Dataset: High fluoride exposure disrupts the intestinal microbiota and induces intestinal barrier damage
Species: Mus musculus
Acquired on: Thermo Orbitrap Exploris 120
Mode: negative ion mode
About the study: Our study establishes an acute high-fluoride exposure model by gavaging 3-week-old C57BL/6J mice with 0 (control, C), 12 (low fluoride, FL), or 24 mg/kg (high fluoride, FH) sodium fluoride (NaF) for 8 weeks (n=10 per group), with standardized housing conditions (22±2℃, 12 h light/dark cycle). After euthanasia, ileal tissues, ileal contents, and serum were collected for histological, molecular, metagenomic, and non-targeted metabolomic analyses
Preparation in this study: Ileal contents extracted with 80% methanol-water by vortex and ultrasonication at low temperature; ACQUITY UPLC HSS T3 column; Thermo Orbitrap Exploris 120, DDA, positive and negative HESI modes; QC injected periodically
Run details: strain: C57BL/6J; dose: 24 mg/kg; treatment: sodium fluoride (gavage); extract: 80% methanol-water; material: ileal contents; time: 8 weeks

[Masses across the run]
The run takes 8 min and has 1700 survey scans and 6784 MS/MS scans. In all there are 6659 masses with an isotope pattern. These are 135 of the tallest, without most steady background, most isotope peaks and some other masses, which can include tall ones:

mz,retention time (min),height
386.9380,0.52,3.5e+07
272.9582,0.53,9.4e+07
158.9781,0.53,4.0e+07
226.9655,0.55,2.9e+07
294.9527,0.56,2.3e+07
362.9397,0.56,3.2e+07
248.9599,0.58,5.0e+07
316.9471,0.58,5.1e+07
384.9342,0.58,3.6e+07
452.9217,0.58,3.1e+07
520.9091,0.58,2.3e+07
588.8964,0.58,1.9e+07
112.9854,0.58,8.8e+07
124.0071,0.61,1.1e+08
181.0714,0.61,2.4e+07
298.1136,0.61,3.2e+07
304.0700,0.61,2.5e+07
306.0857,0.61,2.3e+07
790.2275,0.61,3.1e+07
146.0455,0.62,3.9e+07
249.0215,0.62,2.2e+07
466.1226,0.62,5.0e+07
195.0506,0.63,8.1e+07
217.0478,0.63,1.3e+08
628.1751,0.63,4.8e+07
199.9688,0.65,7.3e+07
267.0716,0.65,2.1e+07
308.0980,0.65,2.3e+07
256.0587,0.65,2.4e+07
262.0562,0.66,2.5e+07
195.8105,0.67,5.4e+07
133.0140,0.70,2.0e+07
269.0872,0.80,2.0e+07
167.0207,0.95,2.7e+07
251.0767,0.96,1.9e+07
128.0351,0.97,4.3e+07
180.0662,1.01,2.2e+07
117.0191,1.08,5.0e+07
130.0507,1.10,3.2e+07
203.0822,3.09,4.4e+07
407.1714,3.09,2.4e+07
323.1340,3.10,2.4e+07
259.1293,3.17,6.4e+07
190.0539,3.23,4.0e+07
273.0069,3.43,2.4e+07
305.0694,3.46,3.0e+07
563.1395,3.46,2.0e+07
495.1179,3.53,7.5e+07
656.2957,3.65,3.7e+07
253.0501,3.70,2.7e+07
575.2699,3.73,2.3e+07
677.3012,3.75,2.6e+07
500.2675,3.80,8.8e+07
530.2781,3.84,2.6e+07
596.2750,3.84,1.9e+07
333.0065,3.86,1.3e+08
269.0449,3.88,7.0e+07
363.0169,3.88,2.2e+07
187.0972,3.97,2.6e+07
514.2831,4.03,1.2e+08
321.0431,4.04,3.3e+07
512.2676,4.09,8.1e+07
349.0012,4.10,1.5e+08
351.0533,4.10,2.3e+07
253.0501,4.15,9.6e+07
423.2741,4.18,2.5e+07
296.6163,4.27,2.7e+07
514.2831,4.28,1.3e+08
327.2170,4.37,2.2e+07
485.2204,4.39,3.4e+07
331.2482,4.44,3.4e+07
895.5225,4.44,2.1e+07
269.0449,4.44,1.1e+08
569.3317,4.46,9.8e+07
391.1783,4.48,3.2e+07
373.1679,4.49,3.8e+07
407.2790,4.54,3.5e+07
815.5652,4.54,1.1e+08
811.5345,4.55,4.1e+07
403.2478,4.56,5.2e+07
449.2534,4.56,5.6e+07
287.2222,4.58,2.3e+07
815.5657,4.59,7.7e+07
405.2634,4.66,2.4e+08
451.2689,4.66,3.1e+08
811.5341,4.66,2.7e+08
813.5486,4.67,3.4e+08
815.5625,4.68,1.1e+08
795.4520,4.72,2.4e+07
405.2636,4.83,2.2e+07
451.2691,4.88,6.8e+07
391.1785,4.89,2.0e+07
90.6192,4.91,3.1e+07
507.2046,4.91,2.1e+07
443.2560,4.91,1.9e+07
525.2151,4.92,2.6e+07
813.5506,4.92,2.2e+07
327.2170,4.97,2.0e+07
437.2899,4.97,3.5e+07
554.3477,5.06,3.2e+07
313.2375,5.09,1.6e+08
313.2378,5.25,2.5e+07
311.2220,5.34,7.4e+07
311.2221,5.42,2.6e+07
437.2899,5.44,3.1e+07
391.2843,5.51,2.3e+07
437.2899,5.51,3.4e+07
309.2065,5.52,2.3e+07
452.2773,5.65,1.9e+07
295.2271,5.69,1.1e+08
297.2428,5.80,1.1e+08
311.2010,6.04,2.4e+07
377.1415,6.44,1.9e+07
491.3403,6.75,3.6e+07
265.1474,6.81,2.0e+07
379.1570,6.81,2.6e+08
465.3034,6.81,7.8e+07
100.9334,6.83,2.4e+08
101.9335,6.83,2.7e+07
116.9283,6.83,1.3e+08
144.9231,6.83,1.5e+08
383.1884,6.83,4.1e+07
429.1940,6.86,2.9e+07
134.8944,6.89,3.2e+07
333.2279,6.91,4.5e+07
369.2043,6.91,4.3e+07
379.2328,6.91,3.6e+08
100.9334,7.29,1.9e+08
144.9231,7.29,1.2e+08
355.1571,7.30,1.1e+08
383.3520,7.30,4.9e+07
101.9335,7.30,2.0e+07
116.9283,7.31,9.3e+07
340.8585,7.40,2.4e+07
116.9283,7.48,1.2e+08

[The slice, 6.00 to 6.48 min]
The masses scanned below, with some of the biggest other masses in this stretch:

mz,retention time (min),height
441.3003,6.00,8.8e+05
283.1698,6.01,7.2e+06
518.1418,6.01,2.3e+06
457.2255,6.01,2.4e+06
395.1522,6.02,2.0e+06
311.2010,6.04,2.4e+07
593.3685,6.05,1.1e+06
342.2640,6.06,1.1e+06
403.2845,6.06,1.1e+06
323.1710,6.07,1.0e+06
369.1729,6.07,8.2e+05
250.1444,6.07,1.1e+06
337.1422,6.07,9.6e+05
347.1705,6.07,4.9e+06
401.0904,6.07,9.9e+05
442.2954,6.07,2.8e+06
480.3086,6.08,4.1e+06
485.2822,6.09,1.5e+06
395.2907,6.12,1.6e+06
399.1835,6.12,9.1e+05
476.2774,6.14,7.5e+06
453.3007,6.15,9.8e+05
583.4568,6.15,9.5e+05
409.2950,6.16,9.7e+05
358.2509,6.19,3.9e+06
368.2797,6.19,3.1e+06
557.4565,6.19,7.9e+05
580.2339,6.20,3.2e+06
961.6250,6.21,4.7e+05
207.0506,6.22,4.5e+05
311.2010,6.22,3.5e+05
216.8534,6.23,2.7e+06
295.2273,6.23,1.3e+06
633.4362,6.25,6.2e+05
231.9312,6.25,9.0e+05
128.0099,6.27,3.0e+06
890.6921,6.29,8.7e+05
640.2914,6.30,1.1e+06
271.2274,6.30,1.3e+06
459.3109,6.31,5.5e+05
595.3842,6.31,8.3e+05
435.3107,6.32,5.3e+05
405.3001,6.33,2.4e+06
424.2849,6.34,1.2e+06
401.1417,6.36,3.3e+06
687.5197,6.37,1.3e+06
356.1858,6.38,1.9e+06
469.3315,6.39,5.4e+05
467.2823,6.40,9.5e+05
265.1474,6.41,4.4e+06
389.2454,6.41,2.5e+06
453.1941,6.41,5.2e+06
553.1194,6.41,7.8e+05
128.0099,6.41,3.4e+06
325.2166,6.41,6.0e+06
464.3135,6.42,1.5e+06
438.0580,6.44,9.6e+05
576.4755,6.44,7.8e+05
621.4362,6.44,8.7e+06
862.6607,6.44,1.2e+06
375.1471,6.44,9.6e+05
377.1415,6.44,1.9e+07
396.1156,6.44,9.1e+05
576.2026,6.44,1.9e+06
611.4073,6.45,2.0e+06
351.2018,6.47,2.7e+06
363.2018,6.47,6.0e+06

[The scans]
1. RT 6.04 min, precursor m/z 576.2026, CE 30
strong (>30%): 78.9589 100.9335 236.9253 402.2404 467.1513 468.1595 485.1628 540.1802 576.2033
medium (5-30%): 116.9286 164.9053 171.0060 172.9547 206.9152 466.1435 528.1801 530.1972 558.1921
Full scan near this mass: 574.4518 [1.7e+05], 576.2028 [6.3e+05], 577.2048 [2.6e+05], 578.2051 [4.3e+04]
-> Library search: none. No formula scored well. Neutral losses: H2O to 558.1921, CH2O2 to 530.1972.

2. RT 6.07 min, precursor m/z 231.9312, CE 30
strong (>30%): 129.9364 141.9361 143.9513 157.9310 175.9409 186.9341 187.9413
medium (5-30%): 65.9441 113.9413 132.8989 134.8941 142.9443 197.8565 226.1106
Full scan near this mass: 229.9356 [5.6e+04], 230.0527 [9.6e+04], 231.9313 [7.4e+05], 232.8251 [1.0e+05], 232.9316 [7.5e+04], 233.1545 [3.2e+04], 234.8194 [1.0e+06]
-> Likely inorganic or metal-containing ion. Confidence 0.80.

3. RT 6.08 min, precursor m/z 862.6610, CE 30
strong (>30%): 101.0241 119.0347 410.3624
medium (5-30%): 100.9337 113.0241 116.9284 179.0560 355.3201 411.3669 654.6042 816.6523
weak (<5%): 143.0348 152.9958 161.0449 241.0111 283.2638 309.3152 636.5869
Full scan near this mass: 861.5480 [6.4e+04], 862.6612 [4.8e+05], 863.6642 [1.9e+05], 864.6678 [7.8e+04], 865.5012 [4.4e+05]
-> Ion formula C47H92NO12-; adduct and structure open. Confidence 0.98.
Peaks:
  654.6042 C40H80NO5-
  410.3624 C25H48NO3-
  355.3201 C22H43O3-
  179.0560 C6H11O6-
  143.0348 C6H7O4-
  119.0347 C4H7O4-
  113.0241 C5H5O3-
  101.0241 C4H5O3-

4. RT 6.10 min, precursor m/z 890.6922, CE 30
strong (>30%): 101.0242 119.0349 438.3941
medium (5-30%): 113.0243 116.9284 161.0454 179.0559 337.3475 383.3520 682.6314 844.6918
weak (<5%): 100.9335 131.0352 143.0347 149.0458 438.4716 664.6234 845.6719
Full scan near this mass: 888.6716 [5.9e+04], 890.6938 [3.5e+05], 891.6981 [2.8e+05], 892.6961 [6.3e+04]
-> Ion formula C49H96NO12-; adduct and structure open. Confidence 0.99.
Peaks:
  438.3941 C27H52NO3-
  383.3520 C24H47O3-
  337.3475 C23H45O-
  179.0559 C6H11O6-
  161.0454 C6H9O5-
  143.0347 C6H7O4-
  119.0349 C4H7O4-
  113.0243 C5H5O3-
  101.0242 C4H5O3-

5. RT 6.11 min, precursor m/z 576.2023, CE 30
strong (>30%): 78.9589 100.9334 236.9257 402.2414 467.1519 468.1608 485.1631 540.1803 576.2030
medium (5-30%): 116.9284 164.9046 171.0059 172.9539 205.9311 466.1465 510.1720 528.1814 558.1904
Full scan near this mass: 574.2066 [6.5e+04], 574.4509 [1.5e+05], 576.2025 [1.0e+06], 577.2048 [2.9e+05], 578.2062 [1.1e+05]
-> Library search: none. No formula scored well. Neutral losses: 2 H2O to 540.1803.

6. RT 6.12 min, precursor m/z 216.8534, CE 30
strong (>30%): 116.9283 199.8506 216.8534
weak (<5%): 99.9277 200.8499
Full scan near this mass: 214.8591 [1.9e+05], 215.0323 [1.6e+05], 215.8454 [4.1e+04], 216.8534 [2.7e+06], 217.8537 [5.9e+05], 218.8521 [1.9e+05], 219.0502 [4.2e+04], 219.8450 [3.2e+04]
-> Likely inorganic or metal-containing ion. Confidence 0.80.

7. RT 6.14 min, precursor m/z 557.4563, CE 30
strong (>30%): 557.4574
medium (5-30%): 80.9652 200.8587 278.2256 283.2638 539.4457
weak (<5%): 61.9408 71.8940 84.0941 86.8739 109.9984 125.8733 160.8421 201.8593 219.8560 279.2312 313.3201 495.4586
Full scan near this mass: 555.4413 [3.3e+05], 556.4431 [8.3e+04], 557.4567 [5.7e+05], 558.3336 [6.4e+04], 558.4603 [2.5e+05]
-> Ion formula C36H61O4-; adduct and structure open.

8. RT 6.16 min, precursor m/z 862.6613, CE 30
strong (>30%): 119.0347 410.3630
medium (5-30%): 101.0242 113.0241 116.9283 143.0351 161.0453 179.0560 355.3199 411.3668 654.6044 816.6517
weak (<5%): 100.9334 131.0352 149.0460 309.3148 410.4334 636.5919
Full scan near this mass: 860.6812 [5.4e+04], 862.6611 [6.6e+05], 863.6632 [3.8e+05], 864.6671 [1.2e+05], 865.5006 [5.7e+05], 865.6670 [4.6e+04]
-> Ion formula C47H92NO12-; adduct and structure open. Confidence 0.98.
Peaks:
  654.6044 C40H80NO5-
  410.3630 C25H48NO3-
  179.0560 C6H11O6-
  161.0453 C6H9O5-
  149.0460 C5H9O5-
  143.0351 C6H7O4-
  119.0347 C4H7O4-
  113.0241 C5H5O3-
  101.0242 C4H5O3-

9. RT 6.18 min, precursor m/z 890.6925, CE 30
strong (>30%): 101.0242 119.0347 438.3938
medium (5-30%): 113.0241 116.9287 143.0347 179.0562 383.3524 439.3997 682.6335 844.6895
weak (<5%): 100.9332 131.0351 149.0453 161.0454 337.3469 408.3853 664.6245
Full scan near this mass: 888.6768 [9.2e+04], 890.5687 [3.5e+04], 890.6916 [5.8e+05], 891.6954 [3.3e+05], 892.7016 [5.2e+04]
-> Ion formula C49H96NO12-; adduct and structure open. Confidence 0.99.
Peaks:
  682.6335 C42H84NO5-
  438.3938 C27H52NO3-
  383.3524 C24H47O3-
  337.3469 C23H45O-
  179.0562 C6H11O6-
  161.0454 C6H9O5-
  143.0347 C6H7O4-
  131.0351 C5H7O4-
  119.0347 C4H7O4-
  113.0241 C5H5O3-
  101.0242 C4H5O3-

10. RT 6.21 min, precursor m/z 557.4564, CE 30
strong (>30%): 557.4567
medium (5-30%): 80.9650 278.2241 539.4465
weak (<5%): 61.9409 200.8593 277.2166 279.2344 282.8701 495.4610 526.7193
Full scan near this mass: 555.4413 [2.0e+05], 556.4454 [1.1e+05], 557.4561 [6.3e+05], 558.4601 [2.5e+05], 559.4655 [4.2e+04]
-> Ion formula C36H61O4-; adduct and structure open. Confidence 0.96. Class: Fatty Acyls.
Peaks:
  557.4567 C36H61O4- precursor
  539.4465 C36H59O3- (H2O lost)
  278.2241 C18H30O2-•
  277.2166 C18H29O2-

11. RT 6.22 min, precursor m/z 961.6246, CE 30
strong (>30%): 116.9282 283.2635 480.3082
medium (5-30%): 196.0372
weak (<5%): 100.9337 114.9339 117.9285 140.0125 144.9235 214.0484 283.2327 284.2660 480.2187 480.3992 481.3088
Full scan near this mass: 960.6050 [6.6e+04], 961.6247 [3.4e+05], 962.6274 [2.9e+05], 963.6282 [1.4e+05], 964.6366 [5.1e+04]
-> Ion formula C46H95N2O14P2-; adduct and structure open. Confidence 0.91. Class: Glycerophospholipids.
Peaks:
  480.3082 C23H47NO7P-
  283.2635 C18H35O2-
  196.0372 C5H11NO5P-

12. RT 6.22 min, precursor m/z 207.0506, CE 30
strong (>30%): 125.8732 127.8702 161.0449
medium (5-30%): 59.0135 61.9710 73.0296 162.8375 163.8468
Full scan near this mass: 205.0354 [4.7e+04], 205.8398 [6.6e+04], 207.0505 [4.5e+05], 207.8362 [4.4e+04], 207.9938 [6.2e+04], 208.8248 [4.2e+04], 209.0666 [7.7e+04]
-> Ion formula C7H11O7-; adduct and structure open. Confidence 0.99.
Peaks:
  161.0449 C6H9O5- (CH2O2 lost)
  73.0296 C3H5O2-
  59.0135 C2H3O2-

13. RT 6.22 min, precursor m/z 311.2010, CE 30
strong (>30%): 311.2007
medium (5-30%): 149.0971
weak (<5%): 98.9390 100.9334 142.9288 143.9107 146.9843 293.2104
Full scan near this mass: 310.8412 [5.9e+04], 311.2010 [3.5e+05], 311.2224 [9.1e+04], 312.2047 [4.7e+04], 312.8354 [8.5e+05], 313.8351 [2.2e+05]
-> C21H27O2-; most likely C21H28O2 as [M-H]-. No structure assigned. Confidence 0.98. Class: Benzene and substituted derivatives.
Peaks:
  311.2007 C21H27O2- precursor
  149.0971 C10H13O-
Candidates for C21H28O2 [M-H]-, with the chance of each:
  2-[(3,5-diethyl-2-hydroxyphenyl)methyl]-4,6-diethylphenol, CCc1cc(CC)c(O)c(Cc2cc(CC)cc(CC)c2O)c1, p=0.10
  4-tert-butyl-2-[(5-tert-butyl-2-hydroxyphenyl)methyl]phenol, CC(C)(C)c1ccc(O)c(Cc2cc(C(C)(C)C)ccc2O)c1, p=0.07
  2-tert-butyl-6-[(3-tert-butyl-2-hydroxyphenyl)methyl]phenol, CC(C)(C)c1cccc(Cc2cccc(C(C)(C)C)c2O)c1O, p=0.05
  2-tert-butyl-4-[(3-tert-butyl-4-hydroxyphenyl)methyl]phenol, CC(C)(C)c1cc(Cc2ccc(O)c(C(C)(C)C)c2)ccc1O, p=0.04
  Cc1cc(O)c(C(C)C)cc1Cc1cc(C(C)C)c(O)cc1C, p=0.04
  other, p=0.70

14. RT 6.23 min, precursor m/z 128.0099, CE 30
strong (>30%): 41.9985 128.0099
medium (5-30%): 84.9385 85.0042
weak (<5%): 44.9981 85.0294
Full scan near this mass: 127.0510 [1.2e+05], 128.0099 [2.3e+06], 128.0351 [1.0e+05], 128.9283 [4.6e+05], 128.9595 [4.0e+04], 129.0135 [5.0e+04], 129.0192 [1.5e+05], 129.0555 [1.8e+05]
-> Ion formula C3H2N3O3-; adduct and structure open. Confidence 1.00.
Peaks:
  128.0099 C3H2N3O3- precursor
  85.0042 C2HN2O2- (HNCO lost)
  41.9985 CNO- (C2H2N2O2 lost)

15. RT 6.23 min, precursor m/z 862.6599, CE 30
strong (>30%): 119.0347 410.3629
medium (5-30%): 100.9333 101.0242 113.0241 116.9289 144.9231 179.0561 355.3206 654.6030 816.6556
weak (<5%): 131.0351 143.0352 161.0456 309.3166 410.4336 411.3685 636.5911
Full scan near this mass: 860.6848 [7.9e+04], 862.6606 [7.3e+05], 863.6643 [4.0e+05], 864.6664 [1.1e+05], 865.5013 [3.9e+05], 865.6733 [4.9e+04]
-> Ion formula C47H92NO12-; adduct and structure open. Confidence 0.98.
Peaks:
  816.6556 C46H90NO10- (CH2O2 lost)
  654.6030 C40H80NO5-
  410.3629 C25H48NO3-
  355.3206 C22H43O3-
  179.0561 C6H11O6-
  161.0456 C6H9O5-
  131.0351 C5H7O4-
  119.0347 C4H7O4-
  113.0241 C5H5O3-
  101.0242 C4H5O3-

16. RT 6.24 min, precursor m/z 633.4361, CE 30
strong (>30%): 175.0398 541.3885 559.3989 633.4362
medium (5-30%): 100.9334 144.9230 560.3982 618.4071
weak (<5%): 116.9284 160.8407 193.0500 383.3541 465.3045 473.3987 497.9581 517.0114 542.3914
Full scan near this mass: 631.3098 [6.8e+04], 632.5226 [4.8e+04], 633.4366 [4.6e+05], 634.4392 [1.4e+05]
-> Ion formula C37H61O8-; adduct and structure open. Confidence 1.00. Class: Cinnamic acids and derivatives.
Peaks:
  633.4362 C37H61O8- precursor
  559.3989 C34H55O6- (C3H6O2 lost)
  541.3885 C34H53O5- (C3H8O3 lost)
  473.3987 C31H53O3-
  175.0398 C10H7O3-

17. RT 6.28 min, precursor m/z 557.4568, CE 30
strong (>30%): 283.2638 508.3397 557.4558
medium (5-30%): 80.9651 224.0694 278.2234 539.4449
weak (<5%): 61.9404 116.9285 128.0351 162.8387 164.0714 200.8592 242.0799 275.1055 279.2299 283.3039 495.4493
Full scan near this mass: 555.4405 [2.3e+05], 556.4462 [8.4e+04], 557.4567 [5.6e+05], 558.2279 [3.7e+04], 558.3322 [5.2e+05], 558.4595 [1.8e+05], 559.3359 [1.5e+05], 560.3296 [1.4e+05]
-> A weak lead: FA 36:5;O2, C36H62O4, [M-H]-. A better scan would help confirm this. Confidence 0.55.
Peaks:
  557.4558 C36H61O4- precursor
  539.4449 C36H59O3- (H2O lost)
  283.2638 C18H35O2-

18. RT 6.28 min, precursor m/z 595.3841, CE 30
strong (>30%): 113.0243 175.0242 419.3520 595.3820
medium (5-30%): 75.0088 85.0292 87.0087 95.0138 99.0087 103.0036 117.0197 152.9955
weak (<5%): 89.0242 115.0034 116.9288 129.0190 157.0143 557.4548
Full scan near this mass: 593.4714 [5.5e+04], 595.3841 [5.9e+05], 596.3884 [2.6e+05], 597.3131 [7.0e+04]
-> Tentative composition C33H55O9-. Confidence 0.83.
Peaks:
  595.3820 C33H55O9- precursor
  419.3520 C27H47O3-
  175.0242 C6H7O6-
  129.0190 C5H5O4-
  117.0197 C4H5O4-
  115.0034 C4H3O4-
  113.0243 C5H5O3-
  103.0036 C3H3O4-
  99.0087 C4H3O3-
  95.0138 C5H3O2-
  87.0087 C3H3O3-
  85.0292 C4H5O2-
  75.0088 C2H3O3-

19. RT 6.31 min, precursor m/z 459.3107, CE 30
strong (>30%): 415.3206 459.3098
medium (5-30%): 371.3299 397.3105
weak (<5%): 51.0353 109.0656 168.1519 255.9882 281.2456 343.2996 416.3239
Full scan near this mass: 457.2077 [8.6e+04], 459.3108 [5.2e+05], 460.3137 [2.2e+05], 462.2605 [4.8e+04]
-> C28H43O5-; most likely C28H44O5 as [M-H]-. No structure assigned. Confidence 0.98. Class: Steroids and steroid derivatives.
Peaks:
  459.3098 C28H43O5- precursor
  415.3206 C27H43O3- (CO2 lost)
  397.3105 C27H41O2- (CH2O3 lost)
  343.2996 C24H39O-

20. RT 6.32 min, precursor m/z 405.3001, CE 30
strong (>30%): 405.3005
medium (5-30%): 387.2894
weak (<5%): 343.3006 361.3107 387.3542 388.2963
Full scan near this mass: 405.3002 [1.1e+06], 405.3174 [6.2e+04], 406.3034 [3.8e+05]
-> C25H41O4-; most likely C25H42O4 as [M-H]-. No structure assigned. Confidence 0.99.
Peaks:
  405.3005 C25H41O4- precursor
  387.2894 C25H39O3- (H2O lost)
  361.3107 C24H41O2- (CO2 lost)
  343.3006 C24H39O- (CH2O3 lost)

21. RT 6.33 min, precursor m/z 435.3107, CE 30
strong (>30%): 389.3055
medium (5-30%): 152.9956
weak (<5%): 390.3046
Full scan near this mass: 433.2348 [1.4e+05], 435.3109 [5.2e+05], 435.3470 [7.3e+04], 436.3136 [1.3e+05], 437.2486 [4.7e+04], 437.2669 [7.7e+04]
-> Ion formula C26H43O5-; adduct and structure open. Confidence 0.98.
Peaks:
  389.3055 C25H41O3- (CH2O2 lost)

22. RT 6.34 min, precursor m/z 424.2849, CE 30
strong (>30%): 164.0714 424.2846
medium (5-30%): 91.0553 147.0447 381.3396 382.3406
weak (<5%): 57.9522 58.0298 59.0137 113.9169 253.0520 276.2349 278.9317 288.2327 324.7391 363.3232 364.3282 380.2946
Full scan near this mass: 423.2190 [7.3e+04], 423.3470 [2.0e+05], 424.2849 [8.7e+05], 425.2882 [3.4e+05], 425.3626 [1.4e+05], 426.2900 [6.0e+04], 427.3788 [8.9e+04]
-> A weak lead: FA 18:3 amide of phenylalanine, C27H39NO3, [M-H]-. Confidence 0.59.
Peaks:
  424.2846 C27H38NO3- precursor
  380.2946 C26H38NO- (CO2 lost)
  288.2327 C19H30NO-
  164.0714 C9H10NO2-
  147.0447 C9H7O2-
  91.0553 C7H7-
  58.0298 C2H4NO-

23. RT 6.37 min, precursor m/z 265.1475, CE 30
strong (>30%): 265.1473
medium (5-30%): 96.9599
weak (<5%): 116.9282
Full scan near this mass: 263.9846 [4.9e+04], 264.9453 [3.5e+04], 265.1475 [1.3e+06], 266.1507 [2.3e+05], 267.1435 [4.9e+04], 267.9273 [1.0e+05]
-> [M-H]- of C12H26O4S: Dodecyl sulfate, CCCCCCCCCCCCOS(=O)(=O)O, or an isomer much like it. Confidence 0.91. Class: Organic sulfuric acids and derivatives.
Peaks:
  265.1473 C12H25O4S- precursor
  96.9599 HO4S-

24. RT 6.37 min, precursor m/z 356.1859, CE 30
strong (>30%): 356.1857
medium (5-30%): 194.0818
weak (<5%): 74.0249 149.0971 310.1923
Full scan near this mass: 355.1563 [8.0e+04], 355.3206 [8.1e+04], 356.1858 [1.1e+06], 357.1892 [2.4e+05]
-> Tentative composition C21H26NO4-. Confidence 0.65.
Peaks:
  356.1857 C21H26NO4- precursor
  194.0818 C10H12NO3-
  149.0971 C10H13O-
  74.0249 C2H4NO2-

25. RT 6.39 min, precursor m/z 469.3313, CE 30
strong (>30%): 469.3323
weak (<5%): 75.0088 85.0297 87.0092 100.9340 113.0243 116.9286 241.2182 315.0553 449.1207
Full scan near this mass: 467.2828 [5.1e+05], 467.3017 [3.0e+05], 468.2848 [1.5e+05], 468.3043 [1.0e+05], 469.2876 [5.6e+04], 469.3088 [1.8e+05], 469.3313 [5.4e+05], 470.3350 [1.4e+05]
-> Ion formula C30H45O4-; adduct and structure open. A better scan would help confirm this.

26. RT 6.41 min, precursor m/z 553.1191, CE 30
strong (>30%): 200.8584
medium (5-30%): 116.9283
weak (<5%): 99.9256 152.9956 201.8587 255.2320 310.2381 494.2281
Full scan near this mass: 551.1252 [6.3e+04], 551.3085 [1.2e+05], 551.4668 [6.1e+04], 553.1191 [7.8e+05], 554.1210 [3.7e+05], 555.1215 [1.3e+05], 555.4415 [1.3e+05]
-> Likely inorganic or metal-containing ion. Confidence 0.80.

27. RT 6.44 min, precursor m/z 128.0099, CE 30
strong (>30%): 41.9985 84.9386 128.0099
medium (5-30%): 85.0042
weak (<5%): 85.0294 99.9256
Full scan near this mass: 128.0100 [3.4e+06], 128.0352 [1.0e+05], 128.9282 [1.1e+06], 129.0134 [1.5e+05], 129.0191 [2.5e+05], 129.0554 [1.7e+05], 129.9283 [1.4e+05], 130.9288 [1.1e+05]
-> Ion formula C3H2N3O3-; adduct and structure open. Confidence 1.00.
Peaks:
  128.0099 C3H2N3O3- precursor
  85.0042 C2HN2O2- (HNCO lost)
  41.9985 CNO- (C2H2N2O2 lost)

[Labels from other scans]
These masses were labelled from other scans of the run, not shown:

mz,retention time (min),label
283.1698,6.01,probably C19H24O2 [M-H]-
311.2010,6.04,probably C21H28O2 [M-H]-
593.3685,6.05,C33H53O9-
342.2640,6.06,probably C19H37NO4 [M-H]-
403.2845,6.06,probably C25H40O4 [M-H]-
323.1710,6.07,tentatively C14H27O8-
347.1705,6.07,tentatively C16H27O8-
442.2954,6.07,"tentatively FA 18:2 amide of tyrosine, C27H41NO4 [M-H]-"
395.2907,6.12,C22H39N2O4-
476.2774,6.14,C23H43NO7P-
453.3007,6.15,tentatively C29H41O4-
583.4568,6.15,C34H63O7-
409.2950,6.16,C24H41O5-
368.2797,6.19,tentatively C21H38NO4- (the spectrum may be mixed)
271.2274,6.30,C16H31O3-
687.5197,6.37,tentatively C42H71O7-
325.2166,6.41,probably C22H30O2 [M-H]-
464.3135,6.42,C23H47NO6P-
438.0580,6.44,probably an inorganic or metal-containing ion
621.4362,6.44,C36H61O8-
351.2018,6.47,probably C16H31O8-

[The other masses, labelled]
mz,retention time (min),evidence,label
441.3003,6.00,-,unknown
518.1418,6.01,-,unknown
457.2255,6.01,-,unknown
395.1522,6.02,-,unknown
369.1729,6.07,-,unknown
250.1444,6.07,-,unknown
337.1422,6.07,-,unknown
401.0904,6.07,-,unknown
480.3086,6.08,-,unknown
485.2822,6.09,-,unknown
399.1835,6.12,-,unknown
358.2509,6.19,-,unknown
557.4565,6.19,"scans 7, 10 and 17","tentatively FA 36:5;O2, C36H62O4 [M-H]-"
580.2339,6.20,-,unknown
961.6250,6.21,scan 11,C46H95N2O14P2-
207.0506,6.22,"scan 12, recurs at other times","C7H11O7- (perhaps background, or a peak's tail)"
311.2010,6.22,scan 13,probably C21H28O2 [M-H]-
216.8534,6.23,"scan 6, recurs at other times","probably an inorganic or metal-containing ion (perhaps background, or a peak's tail)"
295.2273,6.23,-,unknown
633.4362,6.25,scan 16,C37H61O8-
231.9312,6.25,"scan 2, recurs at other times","probably an inorganic or metal-containing ion (perhaps background, or a peak's tail)"
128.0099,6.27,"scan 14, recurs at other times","C3H2N3O3- (perhaps background, or a peak's tail)"
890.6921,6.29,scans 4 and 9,C49H96NO12-
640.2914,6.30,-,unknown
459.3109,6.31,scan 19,probably C28H44O5 [M-H]-
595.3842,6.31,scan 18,tentatively C33H55O9-
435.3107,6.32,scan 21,C26H43O5-
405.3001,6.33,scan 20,probably C25H42O4 [M-H]-
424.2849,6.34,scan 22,"tentatively FA 18:3 amide of phenylalanine, C27H39NO3 [M-H]-"
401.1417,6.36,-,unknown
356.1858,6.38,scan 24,tentatively C21H26NO4-
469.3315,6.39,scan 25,probably C30H45O4-
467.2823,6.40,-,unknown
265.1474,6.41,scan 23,"Dodecyl sulfate or an isomer, C12H26O4S [M-H]-, usually a lab contaminant"
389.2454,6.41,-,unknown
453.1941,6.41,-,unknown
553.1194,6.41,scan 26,probably an inorganic or metal-containing ion
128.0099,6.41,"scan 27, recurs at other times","C3H2N3O3- (perhaps background, or a peak's tail)"
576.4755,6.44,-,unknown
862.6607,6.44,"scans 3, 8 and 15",C47H92NO12-
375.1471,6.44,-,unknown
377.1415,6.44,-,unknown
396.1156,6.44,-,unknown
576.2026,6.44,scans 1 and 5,unknown
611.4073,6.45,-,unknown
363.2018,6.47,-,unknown